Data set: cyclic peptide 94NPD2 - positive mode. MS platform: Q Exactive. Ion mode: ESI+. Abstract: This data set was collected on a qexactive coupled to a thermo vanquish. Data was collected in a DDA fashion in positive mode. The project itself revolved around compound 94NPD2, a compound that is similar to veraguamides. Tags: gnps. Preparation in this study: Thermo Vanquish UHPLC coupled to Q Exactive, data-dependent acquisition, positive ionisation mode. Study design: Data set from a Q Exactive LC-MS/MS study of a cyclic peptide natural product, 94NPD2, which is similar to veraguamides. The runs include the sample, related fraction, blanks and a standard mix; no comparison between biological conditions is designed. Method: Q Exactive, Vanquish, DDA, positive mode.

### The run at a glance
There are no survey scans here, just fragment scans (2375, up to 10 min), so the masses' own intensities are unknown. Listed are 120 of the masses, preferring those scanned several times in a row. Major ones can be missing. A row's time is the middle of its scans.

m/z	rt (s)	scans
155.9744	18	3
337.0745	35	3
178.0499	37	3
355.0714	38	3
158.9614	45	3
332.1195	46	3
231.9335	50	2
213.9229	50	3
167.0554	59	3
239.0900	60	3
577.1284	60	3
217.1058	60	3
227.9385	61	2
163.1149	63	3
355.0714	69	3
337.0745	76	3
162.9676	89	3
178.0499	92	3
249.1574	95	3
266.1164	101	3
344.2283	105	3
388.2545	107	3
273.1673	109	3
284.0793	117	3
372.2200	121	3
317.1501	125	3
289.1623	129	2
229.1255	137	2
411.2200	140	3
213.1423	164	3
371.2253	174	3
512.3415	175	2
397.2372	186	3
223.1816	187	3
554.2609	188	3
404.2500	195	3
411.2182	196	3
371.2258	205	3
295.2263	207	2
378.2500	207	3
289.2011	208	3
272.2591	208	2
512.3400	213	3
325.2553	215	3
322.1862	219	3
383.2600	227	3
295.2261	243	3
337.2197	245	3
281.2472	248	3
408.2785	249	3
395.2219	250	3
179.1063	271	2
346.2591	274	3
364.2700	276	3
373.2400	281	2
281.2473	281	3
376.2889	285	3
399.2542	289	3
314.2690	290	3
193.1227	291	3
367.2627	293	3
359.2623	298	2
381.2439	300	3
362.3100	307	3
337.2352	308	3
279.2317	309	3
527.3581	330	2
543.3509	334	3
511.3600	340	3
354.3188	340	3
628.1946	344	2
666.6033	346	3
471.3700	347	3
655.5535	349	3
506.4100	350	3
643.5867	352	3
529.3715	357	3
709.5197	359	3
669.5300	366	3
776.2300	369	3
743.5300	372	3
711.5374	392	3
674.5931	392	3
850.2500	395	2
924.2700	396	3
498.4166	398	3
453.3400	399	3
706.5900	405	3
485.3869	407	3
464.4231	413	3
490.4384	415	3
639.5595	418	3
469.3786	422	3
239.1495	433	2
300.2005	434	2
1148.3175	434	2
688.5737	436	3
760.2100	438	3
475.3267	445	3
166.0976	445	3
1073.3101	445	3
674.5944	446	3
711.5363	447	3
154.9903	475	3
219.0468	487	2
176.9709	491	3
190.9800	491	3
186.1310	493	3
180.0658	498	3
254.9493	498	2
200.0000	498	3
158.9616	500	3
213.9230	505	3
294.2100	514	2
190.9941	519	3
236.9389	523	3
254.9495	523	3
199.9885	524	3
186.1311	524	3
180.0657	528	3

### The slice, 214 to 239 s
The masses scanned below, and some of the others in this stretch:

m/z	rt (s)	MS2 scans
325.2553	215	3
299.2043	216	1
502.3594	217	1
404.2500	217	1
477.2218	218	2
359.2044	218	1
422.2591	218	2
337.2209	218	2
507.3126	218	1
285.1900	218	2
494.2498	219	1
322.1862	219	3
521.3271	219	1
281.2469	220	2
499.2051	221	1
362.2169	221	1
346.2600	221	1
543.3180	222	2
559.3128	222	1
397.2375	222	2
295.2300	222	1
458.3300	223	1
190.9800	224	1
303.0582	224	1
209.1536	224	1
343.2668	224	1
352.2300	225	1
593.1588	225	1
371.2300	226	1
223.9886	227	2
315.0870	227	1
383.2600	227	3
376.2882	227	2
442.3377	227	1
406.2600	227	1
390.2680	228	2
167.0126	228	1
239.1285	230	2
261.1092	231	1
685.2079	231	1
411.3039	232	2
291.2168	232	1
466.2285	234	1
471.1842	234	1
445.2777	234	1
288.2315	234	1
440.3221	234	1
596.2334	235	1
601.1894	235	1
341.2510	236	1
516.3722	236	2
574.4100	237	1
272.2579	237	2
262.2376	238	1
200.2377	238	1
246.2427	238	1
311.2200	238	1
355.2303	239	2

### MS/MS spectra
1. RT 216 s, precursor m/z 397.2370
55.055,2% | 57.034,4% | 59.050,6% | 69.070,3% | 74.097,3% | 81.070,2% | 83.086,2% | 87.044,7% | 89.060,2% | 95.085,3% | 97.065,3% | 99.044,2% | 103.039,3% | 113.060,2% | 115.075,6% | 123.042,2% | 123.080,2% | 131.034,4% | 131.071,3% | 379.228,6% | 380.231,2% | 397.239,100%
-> Ion formula probably C25H33O4+. Estimated probability 0.63.
Peak assignments:
55.055 C4H7+
57.034 C3H5O+
59.050 C3H7O+
69.070 C5H9+
81.070 C6H9+
83.086 C6H11+
87.044 C4H7O2+
95.085 C7H11+
97.065 C6H9O+
99.044 C5H7O2+
103.039 C4H7O3+
113.060 C6H9O2+
115.075 C6H11O2+
123.080 C8H11O+
131.034 C5H7O4+
131.071 C6H11O3+
379.228 C25H31O3+ (H2O lost)
397.239 C25H33O4+ (precursor)

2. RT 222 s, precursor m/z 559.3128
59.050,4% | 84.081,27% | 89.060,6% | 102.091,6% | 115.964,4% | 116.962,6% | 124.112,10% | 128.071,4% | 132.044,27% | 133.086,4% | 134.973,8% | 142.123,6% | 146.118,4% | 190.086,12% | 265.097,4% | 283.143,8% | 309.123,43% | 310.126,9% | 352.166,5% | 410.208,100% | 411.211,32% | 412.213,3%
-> Fragments with one fitting formula: 124.112 C8H14N+, 89.060 C4H9O2+, 84.081 C5H10N+.

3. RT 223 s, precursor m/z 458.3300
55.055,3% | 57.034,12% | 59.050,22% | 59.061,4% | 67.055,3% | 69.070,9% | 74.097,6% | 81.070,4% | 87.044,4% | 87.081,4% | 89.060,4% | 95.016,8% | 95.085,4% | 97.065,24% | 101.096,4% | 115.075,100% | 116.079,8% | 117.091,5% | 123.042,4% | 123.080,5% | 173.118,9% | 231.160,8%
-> Ranked ion formulas (unconfirmed): C25H48NO4S+ 0.55. The first would be C25H47NO4S as [M+H]+. Under C25H48NO4S+: assigned product ions: 231.160 C12H23O4+, 173.118 C9H17O3+, 123.080 C8H11O+, 117.091 C6H13O2+, 115.075 C6H11O2+, 97.065 C6H9O+, 95.016 C2H7O2S+, 87.044 C4H7O2+, 74.097 C4H12N+, 69.070 C5H9+, 59.050 C3H7O+, 57.034 C3H5O+.

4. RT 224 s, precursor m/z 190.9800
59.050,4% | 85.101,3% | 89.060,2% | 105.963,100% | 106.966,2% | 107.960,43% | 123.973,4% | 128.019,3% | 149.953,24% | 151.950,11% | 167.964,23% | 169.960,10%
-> Reads as inorganic or metal-containing ion. Estimated probability 0.80.

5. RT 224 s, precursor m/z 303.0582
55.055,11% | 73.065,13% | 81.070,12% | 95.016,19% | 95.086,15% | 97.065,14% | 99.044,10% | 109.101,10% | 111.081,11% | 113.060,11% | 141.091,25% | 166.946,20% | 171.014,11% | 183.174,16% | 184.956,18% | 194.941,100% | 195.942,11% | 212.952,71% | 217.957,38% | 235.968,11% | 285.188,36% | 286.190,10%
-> Fragments with one fitting formula: 95.086 C7H11+, 81.070 C6H9+, 73.065 C4H9O+, 55.055 C4H7+.

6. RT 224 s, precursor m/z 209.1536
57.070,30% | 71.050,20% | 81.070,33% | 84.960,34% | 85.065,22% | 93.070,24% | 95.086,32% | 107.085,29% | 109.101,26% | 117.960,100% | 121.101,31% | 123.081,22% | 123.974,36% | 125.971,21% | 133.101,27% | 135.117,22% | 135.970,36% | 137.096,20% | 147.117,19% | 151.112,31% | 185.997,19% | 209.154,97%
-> Fragments with one fitting formula: 147.117 C11H15+, 137.096 C9H13O+, 135.117 C10H15+, 133.101 C10H13+, 121.101 C9H13+, 109.101 C8H13+, 107.085 C8H11+, 95.086 C7H11+, 93.070 C7H9+, 81.070 C6H9+, 71.050 C4H7O+, 57.070 C4H9+.

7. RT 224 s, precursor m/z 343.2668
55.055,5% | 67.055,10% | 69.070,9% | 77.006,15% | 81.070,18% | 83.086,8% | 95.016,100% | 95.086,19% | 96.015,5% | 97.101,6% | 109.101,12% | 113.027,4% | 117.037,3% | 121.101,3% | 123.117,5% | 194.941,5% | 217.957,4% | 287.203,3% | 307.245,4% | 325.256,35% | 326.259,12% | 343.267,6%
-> Likely formula C20H38O2S ([M+H]+, ion C20H39O2S+). Estimated probability 0.74.
Peak assignments:
55.055 C4H7+
67.055 C5H7+
69.070 C5H9+
77.006 C2H5OS+
81.070 C6H9+
83.086 C6H11+
95.016 C2H7O2S+
95.086 C7H11+
97.101 C7H13+
109.101 C8H13+
123.117 C9H15+
325.256 C20H37OS+ (H2O lost)
343.267 C20H39O2S+ (precursor)
Ranked candidates for C20H38O2S [M+H]+:
CCCCCC=CCC=CCCCCCCCCS(=O)CCO (in silico) (0.18)
none of these (0.82)

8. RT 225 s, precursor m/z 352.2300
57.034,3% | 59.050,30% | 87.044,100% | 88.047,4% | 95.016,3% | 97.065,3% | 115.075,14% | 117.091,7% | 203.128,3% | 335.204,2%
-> Fragments with one fitting formula: 87.044 C4H7O2+, 59.050 C3H7O+. Ranked ion formulas (unconfirmed): C20H34NO2S+ 0.44.

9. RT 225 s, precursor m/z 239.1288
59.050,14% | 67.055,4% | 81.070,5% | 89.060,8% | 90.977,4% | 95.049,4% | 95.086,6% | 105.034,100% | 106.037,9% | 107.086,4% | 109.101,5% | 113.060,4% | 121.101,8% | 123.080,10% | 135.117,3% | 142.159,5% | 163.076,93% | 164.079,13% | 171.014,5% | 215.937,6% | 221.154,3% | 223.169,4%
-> Likely formula C13H18O4 ([M+H]+, ion C13H19O4+). Estimated probability 0.93.
Peak assignments:
59.050 C3H7O+ (C10H12O3 lost)
81.070 C6H9+ (C7H10O4 lost)
89.060 C4H9O2+ (C9H10O2 lost)
95.049 C6H7O+ (C7H12O3 lost)
95.086 C7H11+ (C6H8O4 lost)
105.034 C7H5O+ (C6H14O3 lost)
109.101 C8H13+ (C5H6O4 lost)
113.060 C6H9O2+ (C7H10O2 lost)
121.101 C9H13+ (C4H6O4 lost)
123.080 C8H11O+ (C5H8O3 lost)
163.076 C10H11O2+ (C3H8O2 lost)
Ranked candidates for C13H18O4 [M+H]+:
2-[2-(2-methoxyethoxy)ethoxy]-1-phenylethanone, COCCOCCOCC(=O)c1ccccc1 (0.14)
1-(2-hydroxypropoxy)propan-2-yl benzoate, CC(O)COCC(C)OC(=O)c1ccccc1 (0.09)
none of these (0.77)

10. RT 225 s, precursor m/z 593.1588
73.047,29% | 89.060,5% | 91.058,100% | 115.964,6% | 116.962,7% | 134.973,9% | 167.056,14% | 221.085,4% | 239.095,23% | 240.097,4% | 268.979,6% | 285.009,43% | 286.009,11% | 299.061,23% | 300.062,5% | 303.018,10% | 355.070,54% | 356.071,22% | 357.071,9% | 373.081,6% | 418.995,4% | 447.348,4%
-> Reads as siloxane background ion. Estimated probability 0.95.

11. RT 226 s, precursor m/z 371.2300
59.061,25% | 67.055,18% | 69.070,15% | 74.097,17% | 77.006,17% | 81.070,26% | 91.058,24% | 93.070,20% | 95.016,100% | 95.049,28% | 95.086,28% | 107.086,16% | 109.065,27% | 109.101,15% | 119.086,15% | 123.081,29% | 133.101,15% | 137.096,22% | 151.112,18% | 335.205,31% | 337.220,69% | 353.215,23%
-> Fragments with one fitting formula: 133.101 C10H13+, 119.086 C9H11+, 109.101 C8H13+, 107.086 C8H11+, 95.086 C7H11+, 93.070 C7H9+, 81.070 C6H9+, 74.097 C4H12N+, 69.070 C5H9+, 67.055 C5H7+, 59.061 C2H7N2+.

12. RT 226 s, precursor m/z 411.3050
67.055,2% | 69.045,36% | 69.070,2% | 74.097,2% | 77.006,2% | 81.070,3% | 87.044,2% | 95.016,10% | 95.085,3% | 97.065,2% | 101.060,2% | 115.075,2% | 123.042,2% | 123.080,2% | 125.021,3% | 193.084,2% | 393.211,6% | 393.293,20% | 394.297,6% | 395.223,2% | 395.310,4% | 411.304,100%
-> Mass differences fit H2O to 393.293. Fragments with one fitting formula: 95.085 C7H11+, 87.044 C4H7O2+, 81.070 C6H9+, 74.097 C4H12N+, 69.070 C5H9+, 69.045 C3H5N2+, 67.055 C5H7+. Ranked ion formulas (unconfirmed): C23H43N2O2S+ 0.24.

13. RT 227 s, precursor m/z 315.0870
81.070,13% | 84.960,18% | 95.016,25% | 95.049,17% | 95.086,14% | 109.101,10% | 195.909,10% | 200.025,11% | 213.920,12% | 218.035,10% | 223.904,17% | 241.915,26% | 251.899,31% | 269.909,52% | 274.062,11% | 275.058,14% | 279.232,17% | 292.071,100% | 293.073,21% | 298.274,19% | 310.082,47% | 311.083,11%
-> Fragments with one fitting formula: 109.101 C8H13+, 95.086 C7H11+, 81.070 C6H9+.

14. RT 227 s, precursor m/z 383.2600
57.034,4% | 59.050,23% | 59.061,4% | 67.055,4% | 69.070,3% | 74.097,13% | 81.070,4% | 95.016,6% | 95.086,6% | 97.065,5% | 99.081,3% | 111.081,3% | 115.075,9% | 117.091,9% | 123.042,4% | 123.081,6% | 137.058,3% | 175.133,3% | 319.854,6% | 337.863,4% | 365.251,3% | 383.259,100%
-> Fragments with one fitting formula: 111.081 C7H11O+, 95.086 C7H11+, 81.070 C6H9+, 74.097 C4H12N+, 69.070 C5H9+, 67.055 C5H7+, 59.061 C2H7N2+, 59.050 C3H7O+, 57.034 C3H5O+.

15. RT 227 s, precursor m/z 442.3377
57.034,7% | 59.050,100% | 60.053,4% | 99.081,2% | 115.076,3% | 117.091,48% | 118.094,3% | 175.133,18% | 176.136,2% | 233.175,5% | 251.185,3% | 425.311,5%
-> Likely PPG (7), CC(O)COC(C)COC(C)COC(C)COC(C)COC(C)COC(C)CO (C21H44O8, [M+NH4]+). Estimated probability 0.86. Likely class: Organooxygen compounds.
Peak assignments:
57.034 C3H5O+
59.050 C3H7O+
117.091 C6H13O2+
175.133 C9H19O3+
233.175 C12H25O4+
425.311 C21H45O8+ (NH3 lost)
Ranked candidates for C21H44O8 [M+NH4]+:
PPG (7), CC(O)COC(C)COC(C)COC(C)COC(C)COC(C)COC(C)CO (0.86)
CC(O)COCC(C)OCC(C)OCC(C)OCC(C)OCC(C)OCC(C)O (0.03)
none of these (0.11)

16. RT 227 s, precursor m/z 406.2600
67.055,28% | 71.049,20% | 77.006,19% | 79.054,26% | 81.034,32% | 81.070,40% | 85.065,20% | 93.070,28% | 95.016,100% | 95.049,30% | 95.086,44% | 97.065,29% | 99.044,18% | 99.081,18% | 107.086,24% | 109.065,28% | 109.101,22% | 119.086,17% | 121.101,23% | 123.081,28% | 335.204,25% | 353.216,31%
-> Ion formula probably C23H36NO5+. Estimated probability 0.86.
Peak assignments:
67.055 C5H7+
71.049 C4H7O+
79.054 C6H7+
81.034 C5H5O+
81.070 C6H9+
85.065 C5H9O+
93.070 C7H9+
95.049 C6H7O+
95.086 C7H11+
97.065 C6H9O+
99.044 C5H7O2+
99.081 C6H11O+
107.086 C8H11+
109.065 C7H9O+
109.101 C8H13+
119.086 C9H11+
121.101 C9H13+
123.081 C8H11O+

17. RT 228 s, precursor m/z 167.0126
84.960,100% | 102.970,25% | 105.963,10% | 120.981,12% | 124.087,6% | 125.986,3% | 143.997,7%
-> Reads as calcium adduct ion (CaC5H7N2O2+). Estimated probability 0.89.

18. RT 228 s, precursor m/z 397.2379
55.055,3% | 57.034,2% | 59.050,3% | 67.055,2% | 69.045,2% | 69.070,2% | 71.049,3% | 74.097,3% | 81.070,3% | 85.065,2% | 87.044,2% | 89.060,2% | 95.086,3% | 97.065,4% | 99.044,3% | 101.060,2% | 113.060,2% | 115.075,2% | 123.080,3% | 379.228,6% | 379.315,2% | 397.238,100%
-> Ion formula probably C25H33O4+. Estimated probability 0.81.
Peak assignments:
55.055 C4H7+
57.034 C3H5O+
59.050 C3H7O+
67.055 C5H7+
69.070 C5H9+
71.049 C4H7O+
81.070 C6H9+
85.065 C5H9O+
87.044 C4H7O2+
95.086 C7H11+
97.065 C6H9O+
99.044 C5H7O2+
101.060 C5H9O2+
113.060 C6H9O2+
115.075 C6H11O2+
123.080 C8H11O+
379.228 C25H31O3+ (H2O lost)
397.238 C25H33O4+ (precursor)

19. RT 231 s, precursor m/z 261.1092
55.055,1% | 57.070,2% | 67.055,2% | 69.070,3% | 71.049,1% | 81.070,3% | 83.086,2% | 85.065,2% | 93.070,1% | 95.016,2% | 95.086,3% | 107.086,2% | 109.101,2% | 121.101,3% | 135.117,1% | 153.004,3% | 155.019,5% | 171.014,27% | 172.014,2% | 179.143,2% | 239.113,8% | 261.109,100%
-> Elutes with scan 9, and together they fit one molecule, C13H18O4, as [M+H]+ there and [M+Na]+ here. So this ion is probably C13H18NaO4+.

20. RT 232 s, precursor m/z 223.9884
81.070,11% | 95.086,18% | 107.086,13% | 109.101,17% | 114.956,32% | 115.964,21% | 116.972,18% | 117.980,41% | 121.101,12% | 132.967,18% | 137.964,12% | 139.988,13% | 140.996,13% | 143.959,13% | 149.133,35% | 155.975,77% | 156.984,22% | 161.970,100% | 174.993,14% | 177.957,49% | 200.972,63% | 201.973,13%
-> Reads as inorganic or metal-containing ion. Estimated probability 0.80.

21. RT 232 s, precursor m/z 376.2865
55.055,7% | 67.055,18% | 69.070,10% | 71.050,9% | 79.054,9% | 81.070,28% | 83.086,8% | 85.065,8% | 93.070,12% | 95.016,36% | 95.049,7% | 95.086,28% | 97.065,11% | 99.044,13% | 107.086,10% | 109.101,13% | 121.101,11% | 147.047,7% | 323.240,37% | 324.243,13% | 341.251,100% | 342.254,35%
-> Fragments with one fitting formula: 121.101 C9H13+, 109.101 C8H13+, 107.086 C8H11+, 95.086 C7H11+, 93.070 C7H9+, 83.086 C6H11+, 81.070 C6H9+, 79.054 C6H7+, 71.050 C4H7O+, 69.070 C5H9+, 67.055 C5H7+, 55.055 C4H7+. Ranked ion formulas (unconfirmed): C20H42NO3S+ 0.12.

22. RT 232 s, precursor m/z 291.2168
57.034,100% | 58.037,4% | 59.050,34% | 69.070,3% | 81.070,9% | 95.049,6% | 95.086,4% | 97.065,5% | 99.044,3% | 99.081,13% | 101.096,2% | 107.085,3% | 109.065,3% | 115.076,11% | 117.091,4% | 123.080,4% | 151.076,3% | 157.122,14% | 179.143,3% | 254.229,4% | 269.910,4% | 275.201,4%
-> [M+H]+ of C15H30O5; a weak lead is C=CCOCC(C)OCC(C)OCC(C)OCC(C)O or something close to it. Estimated probability 0.50.
Peak assignments:
57.034 C3H5O+
59.050 C3H7O+
81.070 C6H9+
95.049 C6H7O+
95.086 C7H11+
97.065 C6H9O+
99.081 C6H11O+ (C9H20O4 lost)
115.076 C6H11O2+ (C9H20O3 lost)
117.091 C6H13O2+ (C9H18O3 lost)
157.122 C9H17O2+ (C6H14O3 lost)
Ranked candidates for C15H30O5 [M+H]+:
C=CCOCC(C)OCC(C)OCC(C)OCC(C)O (0.40)
2-[2-[2-(2-prop-2-enoxypropoxy)propoxy]propoxy]propan-1-ol, C=CCOC(C)COC(C)COC(C)COC(C)CO (0.18)
none of these (0.42)

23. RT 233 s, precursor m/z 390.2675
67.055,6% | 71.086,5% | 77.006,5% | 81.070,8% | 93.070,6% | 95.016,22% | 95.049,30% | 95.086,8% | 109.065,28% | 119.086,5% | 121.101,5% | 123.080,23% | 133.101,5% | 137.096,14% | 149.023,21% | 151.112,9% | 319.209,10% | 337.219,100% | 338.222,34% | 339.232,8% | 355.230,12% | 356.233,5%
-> Mass differences fit H2O + NH3 to 355.230. Fragments with one fitting formula: 133.101 C10H13+, 119.086 C9H11+, 95.086 C7H11+, 93.070 C7H9+, 81.070 C6H9+, 67.055 C5H7+.

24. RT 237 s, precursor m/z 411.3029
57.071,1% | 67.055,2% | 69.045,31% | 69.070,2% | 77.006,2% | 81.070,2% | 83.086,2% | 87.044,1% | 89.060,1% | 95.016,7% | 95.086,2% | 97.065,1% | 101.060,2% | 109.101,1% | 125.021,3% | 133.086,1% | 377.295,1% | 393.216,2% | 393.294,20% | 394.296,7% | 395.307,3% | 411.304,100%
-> Mass differences fit H2O to 393.294. Fragments with one fitting formula: 95.086 C7H11+, 83.086 C6H11+, 81.070 C6H9+, 69.045 C3H5N2+.

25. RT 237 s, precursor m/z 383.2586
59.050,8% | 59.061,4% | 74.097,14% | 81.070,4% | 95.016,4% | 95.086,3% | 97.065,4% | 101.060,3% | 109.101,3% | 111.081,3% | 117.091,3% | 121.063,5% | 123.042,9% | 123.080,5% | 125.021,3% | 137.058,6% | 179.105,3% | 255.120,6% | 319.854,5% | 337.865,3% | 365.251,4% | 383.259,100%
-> Fragments with one fitting formula: 109.101 C8H13+, 97.065 C6H9O+, 95.086 C7H11+, 81.070 C6H9+, 74.097 C4H12N+, 59.061 C2H7N2+, 59.050 C3H7O+.

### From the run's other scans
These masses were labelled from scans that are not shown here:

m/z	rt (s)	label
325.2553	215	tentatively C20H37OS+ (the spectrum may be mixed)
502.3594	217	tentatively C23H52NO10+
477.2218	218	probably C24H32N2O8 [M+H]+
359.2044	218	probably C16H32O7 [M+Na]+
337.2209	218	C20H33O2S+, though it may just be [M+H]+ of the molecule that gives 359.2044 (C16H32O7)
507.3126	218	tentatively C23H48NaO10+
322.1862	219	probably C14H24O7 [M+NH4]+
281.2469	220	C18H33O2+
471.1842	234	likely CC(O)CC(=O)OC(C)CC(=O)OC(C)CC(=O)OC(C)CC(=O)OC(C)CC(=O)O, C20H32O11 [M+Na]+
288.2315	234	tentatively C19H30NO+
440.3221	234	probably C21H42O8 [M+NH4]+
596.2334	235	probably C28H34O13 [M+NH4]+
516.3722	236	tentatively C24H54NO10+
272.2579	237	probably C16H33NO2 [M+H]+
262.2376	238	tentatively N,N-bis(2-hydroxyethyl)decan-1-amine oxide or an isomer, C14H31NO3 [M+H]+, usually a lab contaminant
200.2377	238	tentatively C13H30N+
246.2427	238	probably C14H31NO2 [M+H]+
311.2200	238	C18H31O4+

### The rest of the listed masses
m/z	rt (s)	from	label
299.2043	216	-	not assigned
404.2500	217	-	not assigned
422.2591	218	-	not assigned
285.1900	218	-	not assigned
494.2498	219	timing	probably [M+NH4]+ of the molecule that gives 477.2218 (C24H32N2O8)
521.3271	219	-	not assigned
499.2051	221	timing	probably [M+Na]+ of the molecule that gives 477.2218 (C24H32N2O8)
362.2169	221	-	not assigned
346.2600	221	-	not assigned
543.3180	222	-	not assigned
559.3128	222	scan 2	not assigned
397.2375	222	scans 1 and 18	tentatively C25H33O4+
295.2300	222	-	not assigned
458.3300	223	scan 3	not assigned
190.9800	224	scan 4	probably an inorganic or metal-containing ion
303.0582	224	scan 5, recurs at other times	not assigned (perhaps background, or a peak's tail)
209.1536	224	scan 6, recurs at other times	not assigned (perhaps background, or a peak's tail)
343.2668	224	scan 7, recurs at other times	probably C20H38O2S [M+H]+ (perhaps background, or a peak's tail)
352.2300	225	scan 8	not assigned
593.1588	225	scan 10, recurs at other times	probably a siloxane background ion (perhaps background, or a peak's tail)
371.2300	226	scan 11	not assigned
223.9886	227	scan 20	probably an inorganic or metal-containing ion
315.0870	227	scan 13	not assigned
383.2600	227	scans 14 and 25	not assigned
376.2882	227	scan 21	not assigned
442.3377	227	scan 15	likely PPG (7), C21H44O8 [M+NH4]+, usually a lab contaminant
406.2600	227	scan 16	tentatively C23H36NO5+
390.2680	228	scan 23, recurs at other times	not assigned (perhaps background, or a peak's tail)
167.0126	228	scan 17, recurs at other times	probably a calcium adduct ion (perhaps background, or a peak's tail)
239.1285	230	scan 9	probably C13H18O4 [M+H]+
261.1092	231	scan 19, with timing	probably [M+Na]+ of the molecule that gives 239.1285 (C13H18O4)
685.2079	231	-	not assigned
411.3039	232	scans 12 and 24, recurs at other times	not assigned (perhaps background, or a peak's tail)
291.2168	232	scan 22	tentatively C=CCOCC(C)OCC(C)OCC(C)OCC(C)O or an isomer, C15H30O5 [M+H]+, usually a lab contaminant
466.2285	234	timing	probably [M+NH4]+ of the molecule that gives 471.1842 (C20H32O11)
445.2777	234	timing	probably [M+Na]+ of the molecule that gives 440.3221 (C21H42O8)
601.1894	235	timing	probably [M+Na]+ of the molecule that gives 596.2334 (C28H34O13)
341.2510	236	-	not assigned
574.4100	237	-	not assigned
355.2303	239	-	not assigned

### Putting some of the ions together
- At 218 s, 3 masses probably come from one molecule, C24H32N2O8: 477.2218 [M+H]+, 499.2051 [M+Na]+ and 494.2498 [M+NH4]+.
- At 230 s, 2 masses probably come from one molecule, C13H18O4: 239.1285 [M+H]+ and 261.1092 [M+Na]+.
- At 234 s, 2 masses probably come from one molecule, likely CC(O)CC(=O)OC(C)CC(=O)OC(C)CC(=O)OC(C)CC(=O)OC(C)CC(=O)O (C20H32O11): 471.1842 [M+Na]+ and 466.2285 [M+NH4]+.
- At 234 s, 2 masses probably come from one molecule, C21H42O8: 440.3221 [M+NH4]+ and 445.2777 [M+Na]+.
- At 235 s, 2 masses probably come from one molecule, C28H34O13: 596.2334 [M+NH4]+ and 601.1894 [M+Na]+.